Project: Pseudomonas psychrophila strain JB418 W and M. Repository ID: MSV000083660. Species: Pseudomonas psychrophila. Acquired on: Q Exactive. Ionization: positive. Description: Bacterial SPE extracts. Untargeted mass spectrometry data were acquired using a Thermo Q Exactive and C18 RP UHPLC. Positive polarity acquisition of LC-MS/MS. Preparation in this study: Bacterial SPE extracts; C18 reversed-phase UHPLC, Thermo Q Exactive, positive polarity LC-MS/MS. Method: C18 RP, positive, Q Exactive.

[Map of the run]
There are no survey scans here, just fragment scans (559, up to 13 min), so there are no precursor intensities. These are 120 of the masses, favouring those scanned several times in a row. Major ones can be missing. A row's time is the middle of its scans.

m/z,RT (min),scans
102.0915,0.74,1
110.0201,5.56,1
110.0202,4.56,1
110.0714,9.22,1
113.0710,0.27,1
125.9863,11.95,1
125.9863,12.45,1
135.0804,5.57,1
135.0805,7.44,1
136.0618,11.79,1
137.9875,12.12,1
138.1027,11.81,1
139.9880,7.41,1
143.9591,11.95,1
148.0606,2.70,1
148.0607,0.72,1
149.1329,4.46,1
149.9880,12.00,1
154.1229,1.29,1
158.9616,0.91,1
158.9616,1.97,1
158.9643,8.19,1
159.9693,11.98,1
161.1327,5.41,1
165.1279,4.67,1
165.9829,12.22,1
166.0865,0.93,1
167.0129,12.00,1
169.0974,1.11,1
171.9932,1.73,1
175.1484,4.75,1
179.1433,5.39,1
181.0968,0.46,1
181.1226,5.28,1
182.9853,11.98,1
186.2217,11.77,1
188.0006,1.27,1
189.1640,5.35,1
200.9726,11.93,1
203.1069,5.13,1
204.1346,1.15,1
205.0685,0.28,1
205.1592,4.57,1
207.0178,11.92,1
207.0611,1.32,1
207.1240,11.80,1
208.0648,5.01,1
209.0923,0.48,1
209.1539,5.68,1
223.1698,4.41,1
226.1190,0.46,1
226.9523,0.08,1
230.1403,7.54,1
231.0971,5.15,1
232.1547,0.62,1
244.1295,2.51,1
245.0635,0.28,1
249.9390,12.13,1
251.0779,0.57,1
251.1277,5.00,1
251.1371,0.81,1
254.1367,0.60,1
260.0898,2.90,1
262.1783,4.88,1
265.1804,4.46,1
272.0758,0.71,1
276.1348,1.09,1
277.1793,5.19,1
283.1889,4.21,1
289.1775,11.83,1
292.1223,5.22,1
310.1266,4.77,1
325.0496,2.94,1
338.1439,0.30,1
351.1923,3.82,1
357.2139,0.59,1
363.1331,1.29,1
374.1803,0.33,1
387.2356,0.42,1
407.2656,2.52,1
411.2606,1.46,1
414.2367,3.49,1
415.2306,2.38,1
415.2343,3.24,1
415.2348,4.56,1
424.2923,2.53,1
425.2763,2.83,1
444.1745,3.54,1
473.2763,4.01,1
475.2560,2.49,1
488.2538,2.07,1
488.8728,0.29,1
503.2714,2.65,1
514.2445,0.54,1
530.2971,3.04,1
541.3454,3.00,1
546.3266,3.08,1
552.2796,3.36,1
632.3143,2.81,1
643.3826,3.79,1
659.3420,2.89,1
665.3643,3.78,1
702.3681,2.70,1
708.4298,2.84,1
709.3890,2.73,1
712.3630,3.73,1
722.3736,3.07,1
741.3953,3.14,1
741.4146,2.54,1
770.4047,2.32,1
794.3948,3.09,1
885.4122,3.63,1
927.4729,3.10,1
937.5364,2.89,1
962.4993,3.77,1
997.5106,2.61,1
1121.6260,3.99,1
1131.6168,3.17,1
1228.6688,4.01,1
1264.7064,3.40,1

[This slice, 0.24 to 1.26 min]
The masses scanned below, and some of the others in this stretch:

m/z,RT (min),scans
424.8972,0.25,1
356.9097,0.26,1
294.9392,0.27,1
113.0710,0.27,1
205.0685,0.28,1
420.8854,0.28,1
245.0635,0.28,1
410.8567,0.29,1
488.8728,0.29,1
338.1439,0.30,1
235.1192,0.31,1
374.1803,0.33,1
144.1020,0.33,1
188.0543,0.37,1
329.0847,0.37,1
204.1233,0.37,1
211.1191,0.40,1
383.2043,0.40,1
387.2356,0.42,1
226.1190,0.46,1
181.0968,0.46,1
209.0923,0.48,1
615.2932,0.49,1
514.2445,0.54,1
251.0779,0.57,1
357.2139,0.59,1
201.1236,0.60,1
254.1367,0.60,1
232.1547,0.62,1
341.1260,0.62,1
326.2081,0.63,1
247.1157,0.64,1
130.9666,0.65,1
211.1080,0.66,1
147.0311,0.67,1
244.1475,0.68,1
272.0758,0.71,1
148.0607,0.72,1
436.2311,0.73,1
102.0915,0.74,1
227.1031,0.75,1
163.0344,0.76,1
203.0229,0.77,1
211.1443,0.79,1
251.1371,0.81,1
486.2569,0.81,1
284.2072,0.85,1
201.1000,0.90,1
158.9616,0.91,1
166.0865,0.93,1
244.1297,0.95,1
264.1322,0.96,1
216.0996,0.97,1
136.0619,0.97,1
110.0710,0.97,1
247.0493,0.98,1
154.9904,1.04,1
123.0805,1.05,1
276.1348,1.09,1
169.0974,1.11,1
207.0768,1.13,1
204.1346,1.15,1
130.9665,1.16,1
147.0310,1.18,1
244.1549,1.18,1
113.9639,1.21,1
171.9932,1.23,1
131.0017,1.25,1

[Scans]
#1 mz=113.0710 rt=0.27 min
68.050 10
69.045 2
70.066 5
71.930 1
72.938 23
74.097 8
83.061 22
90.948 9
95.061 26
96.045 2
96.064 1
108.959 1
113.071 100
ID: Ion C5H9N2O+, likely [M+H]+ of C5H8N2O; structure open. (p = 0.92).
Peaks:
113.071 C5H9N2O+ precursor
96.045 C5H6NO+ (NH3 lost)
95.061 C5H7N2+ (H2O lost)
83.061 C4H7N2+ (CH2O lost)
70.066 C4H8N+ (HNCO lost)
69.045 C3H5N2+ (C2H4O lost)
68.050 C4H6N+ (CH3NO lost)

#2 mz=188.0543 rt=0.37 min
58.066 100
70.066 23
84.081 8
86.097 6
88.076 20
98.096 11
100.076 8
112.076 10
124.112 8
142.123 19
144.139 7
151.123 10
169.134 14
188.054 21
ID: Ion formula C6H7N5NaO+; adduct and structure open. This ion alone may not settle the call.

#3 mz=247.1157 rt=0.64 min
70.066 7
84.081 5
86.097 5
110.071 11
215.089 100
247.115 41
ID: Tentative formulas, best first: C15H19OS+ 0.11. Precursor loses CH4O to 215.089. By mass alone: 110.071 C5H8N3+, 84.081 C5H10N+, 70.066 C4H8N+.

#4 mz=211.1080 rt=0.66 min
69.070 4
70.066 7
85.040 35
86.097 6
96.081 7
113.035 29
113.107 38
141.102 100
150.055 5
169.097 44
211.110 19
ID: Ion formula C10H15N2O3+; adduct and structure open. (p = 0.94). Class: Carboxylic acids and derivatives.
Candidates for C10H14N2O3 [M+H]+, with the chance of each:
1-acetyl-3-(2-methylpropylidene)piperazine-2,5-dione, CC(=O)N1CC(=O)NC(=CC(C)C)C1=O 0.16
something else 0.84
Peaks:
211.110 C10H15N2O3+ precursor
169.097 C8H13N2O2+ (C2H2O lost)
150.055 C8H8NO2+ (C2H7NO lost)
141.102 C7H13N2O+ (C3H2O2 lost)
113.107 C6H13N2+ (C4H2O3 lost)
113.035 C4H5N2O2+ (C6H10O lost)
96.081 C6H10N+
86.097 C5H12N+
85.040 C3H5N2O+
70.066 C4H8N+
69.070 C5H9+

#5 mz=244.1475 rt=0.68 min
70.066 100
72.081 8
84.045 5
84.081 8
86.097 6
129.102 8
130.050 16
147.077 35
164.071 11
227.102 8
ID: By mass alone: 129.102 C6H13N2O+, 86.097 C5H12N+, 84.081 C5H10N+, 84.045 C4H6NO+, 72.081 C4H10N+, 70.066 C4H8N+.

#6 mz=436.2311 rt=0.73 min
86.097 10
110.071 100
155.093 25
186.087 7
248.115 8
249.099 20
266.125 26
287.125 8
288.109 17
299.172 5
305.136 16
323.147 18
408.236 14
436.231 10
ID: Ion C19H30N7O5+, likely [M+H]+ of C19H29N7O5; structure open. (p = 0.97).
Peaks:
436.231 C19H30N7O5+ precursor
408.236 C18H30N7O4+ (CO lost)
323.147 C13H19N6O4+
305.136 C13H17N6O3+
299.172 C13H23N4O4+
288.109 C13H14N5O3+
287.125 C13H15N6O2+
266.125 C11H16N5O3+
249.099 C11H13N4O3+
248.115 C11H14N5O2+
186.087 C7H12N3O3+
155.093 C6H11N4O+
110.071 C5H8N3+
86.097 C5H12N+

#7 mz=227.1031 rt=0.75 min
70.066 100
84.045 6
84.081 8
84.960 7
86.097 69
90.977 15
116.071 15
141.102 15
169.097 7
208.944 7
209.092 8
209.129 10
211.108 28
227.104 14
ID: Ion C10H15N2O4+, likely [M+H]+ of C10H14N2O4; structure open. (p = 0.71). Class: Carboxylic acids and derivatives.
Candidates for C10H14N2O4 [M+H]+, with the chance of each:
Cyclo(Pro-Glu), O=C(O)CCC1NC(=O)C2CCCN2C1=O 0.14
PyroGlu-Pro, O=C1CCC(C(=O)N2CCCC2C(=O)O)N1 0.06
something else 0.80
Peaks:
227.104 C10H15N2O4+ precursor
209.092 C10H13N2O3+ (H2O lost)
169.097 C8H13N2O2+ (C2H2O2 lost)
141.102 C7H13N2O+ (C3H2O3 lost)
116.071 C5H10NO2+
86.097 C5H12N+
84.081 C5H10N+
84.045 C4H6NO+
70.066 C4H8N+

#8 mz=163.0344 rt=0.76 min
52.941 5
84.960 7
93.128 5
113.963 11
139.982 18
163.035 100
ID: Reads as inorganic or metal-containing ion. (p = 0.65)

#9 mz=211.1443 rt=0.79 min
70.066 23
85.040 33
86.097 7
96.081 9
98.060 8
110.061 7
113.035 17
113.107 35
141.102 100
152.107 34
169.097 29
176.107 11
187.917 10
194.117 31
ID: Ion formula C11H19N2O2+; adduct and structure open. (p = 1.00). Class: Carboxylic acids and derivatives.
Peaks:
194.117 C11H16NO2+ (NH3 lost)
176.107 C11H14NO+ (H2O + NH3 lost)
169.097 C8H13N2O2+ (C3H6 lost)
152.107 C9H14NO+ (C2H5NO lost)
141.102 C7H13N2O+ (C4H6O lost)
113.107 C6H13N2+ (C5H6O2 lost)
113.035 C4H5N2O2+ (C7H14 lost)
110.061 C6H8NO+
98.060 C5H8NO+
96.081 C6H10N+
86.097 C5H12N+
85.040 C3H5N2O+
70.066 C4H8N+

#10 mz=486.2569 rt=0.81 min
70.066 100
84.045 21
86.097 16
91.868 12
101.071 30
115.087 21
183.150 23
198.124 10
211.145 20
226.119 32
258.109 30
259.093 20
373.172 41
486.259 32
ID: Ion C21H36N5O8+, likely [M+H]+ of C21H35N5O8; structure open. (p = 0.98). Class: Polypeptides.
Candidates for C21H35N5O8 [M+H]+, with the chance of each:
CCC(C)C(N)C(=O)N1CCCC1C(=O)NC(CCC(N)=O)C(=O)NC(CCC(=O)O)C(=O)O (in silico) 0.07
CC(C)CC(N)C(=O)N1CCCC1C(=O)NC(CCC(N)=O)C(=O)NC(CCC(=O)O)C(=O)O (in silico) 0.03
something else 0.90
Peaks:
486.259 C21H36N5O8+ precursor
373.172 C15H25N4O7+
259.093 C10H15N2O6+
258.109 C10H16N3O5+
226.119 C10H16N3O3+
211.145 C11H19N2O2+
198.124 C9H16N3O2+
183.150 C10H19N2O+
115.087 C5H11N2O+
101.071 C4H9N2O+
86.097 C5H12N+
84.045 C4H6NO+
70.066 C4H8N+

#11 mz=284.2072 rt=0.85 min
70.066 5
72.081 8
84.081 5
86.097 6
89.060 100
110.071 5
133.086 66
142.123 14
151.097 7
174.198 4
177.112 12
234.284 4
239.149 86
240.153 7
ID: [M+NH4]+ of C12H26O6; best candidate, uncertain: 3,6,9,12,15-Pentaoxaheptadecan-1-ol, CCOCCOCCOCCOCCOCCO. (p = 0.53). Class: Organooxygen compounds.
Candidates for C12H26O6 [M+NH4]+, with the chance of each:
3,6,9,12,15-Pentaoxaheptadecan-1-ol, CCOCCOCCOCCOCCOCCO 0.53
something else 0.47
Peaks:
239.149 C10H23O6+ (C2H7N lost)
151.097 C6H15O4+
133.086 C6H13O3+
89.060 C4H9O2+

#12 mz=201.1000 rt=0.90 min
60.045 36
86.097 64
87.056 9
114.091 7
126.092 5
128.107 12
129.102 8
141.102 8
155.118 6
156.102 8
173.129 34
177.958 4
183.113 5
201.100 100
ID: By mass alone: 156.102 C8H14NO2+, 129.102 C6H13N2O+, 128.107 C7H14NO+, 126.092 C7H12NO+, 87.056 C3H7N2O+, 86.097 C5H12N+, 60.045 C2H6NO+.

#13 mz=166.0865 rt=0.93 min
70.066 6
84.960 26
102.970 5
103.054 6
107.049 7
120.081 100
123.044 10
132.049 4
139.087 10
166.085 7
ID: Ion C9H12NO2+, likely [M+H]+ of C9H11NO2; structure open. (p = 0.95).
Candidates for C9H11NO2 [M+H]+, with the chance of each:
Phenylalanine, NC(Cc1ccccc1)C(=O)O 0.40
something else 0.60
Peaks:
166.085 C9H12NO2+ precursor
123.044 C7H7O2+ (C2H5N lost)
120.081 C8H10N+ (CH2O2 lost)
107.049 C7H7O+ (C2H5NO lost)
103.054 C8H7+ (CH5NO2 lost)
70.066 C4H8N+ (C5H4O2 lost)

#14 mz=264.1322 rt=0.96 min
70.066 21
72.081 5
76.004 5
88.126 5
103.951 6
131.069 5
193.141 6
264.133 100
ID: Tentatively CC(C)CC1NC(=O)C(CCC(N)=O)NC1=O or a related isomer (C11H19N3O3, [M+Na]+). (p = 0.57). Class: Carboxylic acids and derivatives. This ion alone may not settle the call.
Peaks:
264.133 C11H19N3NaO3+ precursor
76.004 CH2NO3+
72.081 C4H10N+
70.066 C4H8N+

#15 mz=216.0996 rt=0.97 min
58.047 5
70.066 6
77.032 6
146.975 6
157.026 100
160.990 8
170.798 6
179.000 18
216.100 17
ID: Ion formula C11H15NNaO2+; adduct and structure open. This ion alone may not settle the call. (p = 0.97).
Peaks:
216.100 C11H15NNaO2+ precursor
157.026 C8H6NaO2+ (C3H9N lost)
70.066 C4H8N+

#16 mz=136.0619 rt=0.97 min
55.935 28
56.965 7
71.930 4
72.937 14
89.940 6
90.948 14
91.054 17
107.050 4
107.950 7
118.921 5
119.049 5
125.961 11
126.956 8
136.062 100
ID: Reads as inorganic or metal-containing ion. (p = 0.80)

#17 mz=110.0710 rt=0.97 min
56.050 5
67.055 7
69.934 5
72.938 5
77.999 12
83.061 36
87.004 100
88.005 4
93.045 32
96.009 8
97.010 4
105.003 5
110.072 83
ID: Ion C5H8N3+, likely [M+H]+ of C5H7N3; structure open.

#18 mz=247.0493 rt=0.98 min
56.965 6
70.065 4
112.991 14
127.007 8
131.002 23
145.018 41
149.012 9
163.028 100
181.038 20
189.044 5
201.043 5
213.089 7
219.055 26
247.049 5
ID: Reads as metal adduct ion. (p = 0.93)

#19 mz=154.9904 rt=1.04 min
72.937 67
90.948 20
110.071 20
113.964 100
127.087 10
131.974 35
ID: Reads as inorganic or metal-containing ion. (p = 0.80)

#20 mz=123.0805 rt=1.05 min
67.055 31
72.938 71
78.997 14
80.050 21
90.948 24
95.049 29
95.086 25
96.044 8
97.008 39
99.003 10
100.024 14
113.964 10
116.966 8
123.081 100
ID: Tentative composition C8H11O+. This spectrum alone may not be enough to confirm it.

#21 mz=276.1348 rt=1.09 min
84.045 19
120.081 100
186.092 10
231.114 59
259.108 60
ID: Ion formula C14H18N3O3+; adduct and structure open. (p = 1.00). Class: Carboxylic acids and derivatives.
Peaks:
259.108 C14H15N2O3+ (NH3 lost)
231.114 C13H15N2O2+ (CH3NO lost)
186.092 C12H12NO+ (C2H6N2O2 lost)
120.081 C8H10N+
84.045 C4H6NO+

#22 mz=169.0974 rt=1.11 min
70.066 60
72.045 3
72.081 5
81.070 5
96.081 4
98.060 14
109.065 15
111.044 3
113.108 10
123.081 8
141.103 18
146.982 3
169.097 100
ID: Ion formula C8H13N2O2+; adduct and structure open. (p = 1.00). Class: Carboxylic acids and derivatives.
Peaks:
169.097 C8H13N2O2+ precursor
141.103 C7H13N2O+ (CO lost)
113.108 C6H13N2+ (C2O2 lost)
111.044 C6H7O2+ (C2H6N2 lost)
109.065 C7H9O+ (CH4N2O lost)
98.060 C5H8NO+ (C3H5NO lost)
96.081 C6H10N+ (C2H3NO2 lost)
81.070 C6H9+ (C2H4N2O2 lost)
72.081 C4H10N+ (C4H3NO2 lost)
72.045 C3H6NO+ (C5H7NO lost)
70.066 C4H8N+ (C4H5NO2 lost)

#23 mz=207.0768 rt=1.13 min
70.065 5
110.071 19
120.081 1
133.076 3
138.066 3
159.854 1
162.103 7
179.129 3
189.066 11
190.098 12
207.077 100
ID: Precursor loses H2O to 189.066, C2H2O3 to 133.076. By mass alone: 138.066 C6H8N3O+, 133.076 C8H9N2+, 120.081 C8H10N+, 70.065 C4H8N+.

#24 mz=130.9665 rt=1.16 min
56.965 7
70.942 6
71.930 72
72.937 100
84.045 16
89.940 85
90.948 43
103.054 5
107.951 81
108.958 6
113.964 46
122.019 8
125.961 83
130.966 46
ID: Probably not a sample metabolite as such: iron adduct ion, FeC2H5NO2+. (p = 0.97)

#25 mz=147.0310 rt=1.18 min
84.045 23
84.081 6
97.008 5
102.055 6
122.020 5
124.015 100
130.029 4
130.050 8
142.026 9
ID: By mass alone: 84.045 C4H6NO+.

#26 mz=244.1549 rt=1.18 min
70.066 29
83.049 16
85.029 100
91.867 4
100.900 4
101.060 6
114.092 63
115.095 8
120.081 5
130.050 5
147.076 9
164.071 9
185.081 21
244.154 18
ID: Ion formula C12H22NO4+; adduct and structure open. (p = 1.00). Class: Fatty Acyls.
Peaks:
244.154 C12H22NO4+ precursor
185.081 C9H13O4+ (C3H9N lost)
164.071 C9H10NO2+
130.050 C5H8NO3+
120.081 C8H10N+
114.092 C6H12NO+
101.060 C5H9O2+
85.029 C4H5O2+
83.049 C5H7O+
70.066 C4H8N+

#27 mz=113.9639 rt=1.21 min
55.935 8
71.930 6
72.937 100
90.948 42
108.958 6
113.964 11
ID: Reads as inorganic or metal-containing ion. (p = 0.80)

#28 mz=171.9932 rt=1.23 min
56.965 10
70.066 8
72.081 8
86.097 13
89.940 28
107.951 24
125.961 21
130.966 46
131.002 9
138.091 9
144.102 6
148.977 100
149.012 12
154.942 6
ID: Reads as inorganic or metal-containing ion. (p = 0.80)

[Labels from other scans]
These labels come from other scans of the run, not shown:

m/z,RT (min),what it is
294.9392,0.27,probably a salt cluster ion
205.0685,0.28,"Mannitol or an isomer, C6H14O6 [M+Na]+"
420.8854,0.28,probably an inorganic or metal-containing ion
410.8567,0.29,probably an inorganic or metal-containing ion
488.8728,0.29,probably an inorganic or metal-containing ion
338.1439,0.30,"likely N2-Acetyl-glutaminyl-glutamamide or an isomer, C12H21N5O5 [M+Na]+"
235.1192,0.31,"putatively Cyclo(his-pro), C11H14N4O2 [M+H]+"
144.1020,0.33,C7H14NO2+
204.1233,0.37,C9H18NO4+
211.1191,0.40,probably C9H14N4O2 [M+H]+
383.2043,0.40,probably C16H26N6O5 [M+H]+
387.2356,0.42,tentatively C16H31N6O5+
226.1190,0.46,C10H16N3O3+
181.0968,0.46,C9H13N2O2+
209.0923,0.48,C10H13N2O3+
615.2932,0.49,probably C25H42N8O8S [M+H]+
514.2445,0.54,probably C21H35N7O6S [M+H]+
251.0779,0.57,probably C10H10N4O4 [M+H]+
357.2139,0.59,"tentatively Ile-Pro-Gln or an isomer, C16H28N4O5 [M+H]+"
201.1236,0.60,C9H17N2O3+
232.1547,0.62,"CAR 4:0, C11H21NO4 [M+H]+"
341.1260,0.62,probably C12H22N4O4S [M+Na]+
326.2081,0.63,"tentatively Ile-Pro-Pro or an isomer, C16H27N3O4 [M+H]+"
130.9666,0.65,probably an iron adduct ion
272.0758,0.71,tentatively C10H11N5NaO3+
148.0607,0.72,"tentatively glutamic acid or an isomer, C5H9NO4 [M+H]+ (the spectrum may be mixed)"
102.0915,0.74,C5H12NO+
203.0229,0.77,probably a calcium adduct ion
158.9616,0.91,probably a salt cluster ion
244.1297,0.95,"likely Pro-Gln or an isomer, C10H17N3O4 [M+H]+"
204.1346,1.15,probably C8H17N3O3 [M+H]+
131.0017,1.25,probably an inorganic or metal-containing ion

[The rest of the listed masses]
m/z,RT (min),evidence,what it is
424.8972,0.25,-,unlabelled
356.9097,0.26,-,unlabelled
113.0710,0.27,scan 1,probably C5H8N2O [M+H]+
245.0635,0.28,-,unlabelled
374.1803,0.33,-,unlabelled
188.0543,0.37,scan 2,probably C6H7N5NaO+
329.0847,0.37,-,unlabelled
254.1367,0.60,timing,probably [M+Na]+ of the molecule that gives 232.1547 (CAR 4:0)
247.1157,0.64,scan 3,unlabelled
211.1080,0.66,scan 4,C10H15N2O3+
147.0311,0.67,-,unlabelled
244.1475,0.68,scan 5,unlabelled
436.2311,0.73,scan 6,probably C19H29N7O5 [M+H]+
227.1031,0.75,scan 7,probably C10H14N2O4 [M+H]+
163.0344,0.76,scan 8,probably an inorganic or metal-containing ion
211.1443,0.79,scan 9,C11H19N2O2+
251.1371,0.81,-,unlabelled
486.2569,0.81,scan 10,probably C21H35N5O8 [M+H]+
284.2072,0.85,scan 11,"tentatively 3,6,9,12,15-Pentaoxaheptadecan-1-ol, C12H26O6 [M+NH4]+, usually a lab contaminant"
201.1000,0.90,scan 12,unlabelled
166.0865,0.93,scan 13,probably C9H11NO2 [M+H]+
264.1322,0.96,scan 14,"tentatively CC(C)CC1NC(=O)C(CCC(N)=O)NC1=O or an isomer, C11H19N3O3 [M+Na]+"
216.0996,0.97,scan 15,probably C11H15NNaO2+
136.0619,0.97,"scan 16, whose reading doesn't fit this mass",unlabelled
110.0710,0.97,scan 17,probably C5H7N3 [M+H]+
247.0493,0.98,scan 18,probably a metal adduct ion
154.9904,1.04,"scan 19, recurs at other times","probably an inorganic or metal-containing ion (perhaps background, or a peak's tail)"
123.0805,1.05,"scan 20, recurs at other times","tentatively C8H11O+ (perhaps background, or a peak's tail)"
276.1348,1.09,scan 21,C14H18N3O3+
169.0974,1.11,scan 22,C8H13N2O2+
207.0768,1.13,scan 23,unlabelled
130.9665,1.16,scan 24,probably an iron adduct ion
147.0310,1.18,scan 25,unlabelled
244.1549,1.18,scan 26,C12H22NO4+
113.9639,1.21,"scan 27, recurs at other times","probably an inorganic or metal-containing ion (perhaps background, or a peak's tail)"
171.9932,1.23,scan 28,probably an inorganic or metal-containing ion

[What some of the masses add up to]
- At 0.62 min, 2 masses probably come from one molecule, CAR 4:0 (C11H21NO4): 232.1547 [M+H]+ and 254.1367 [M+Na]+.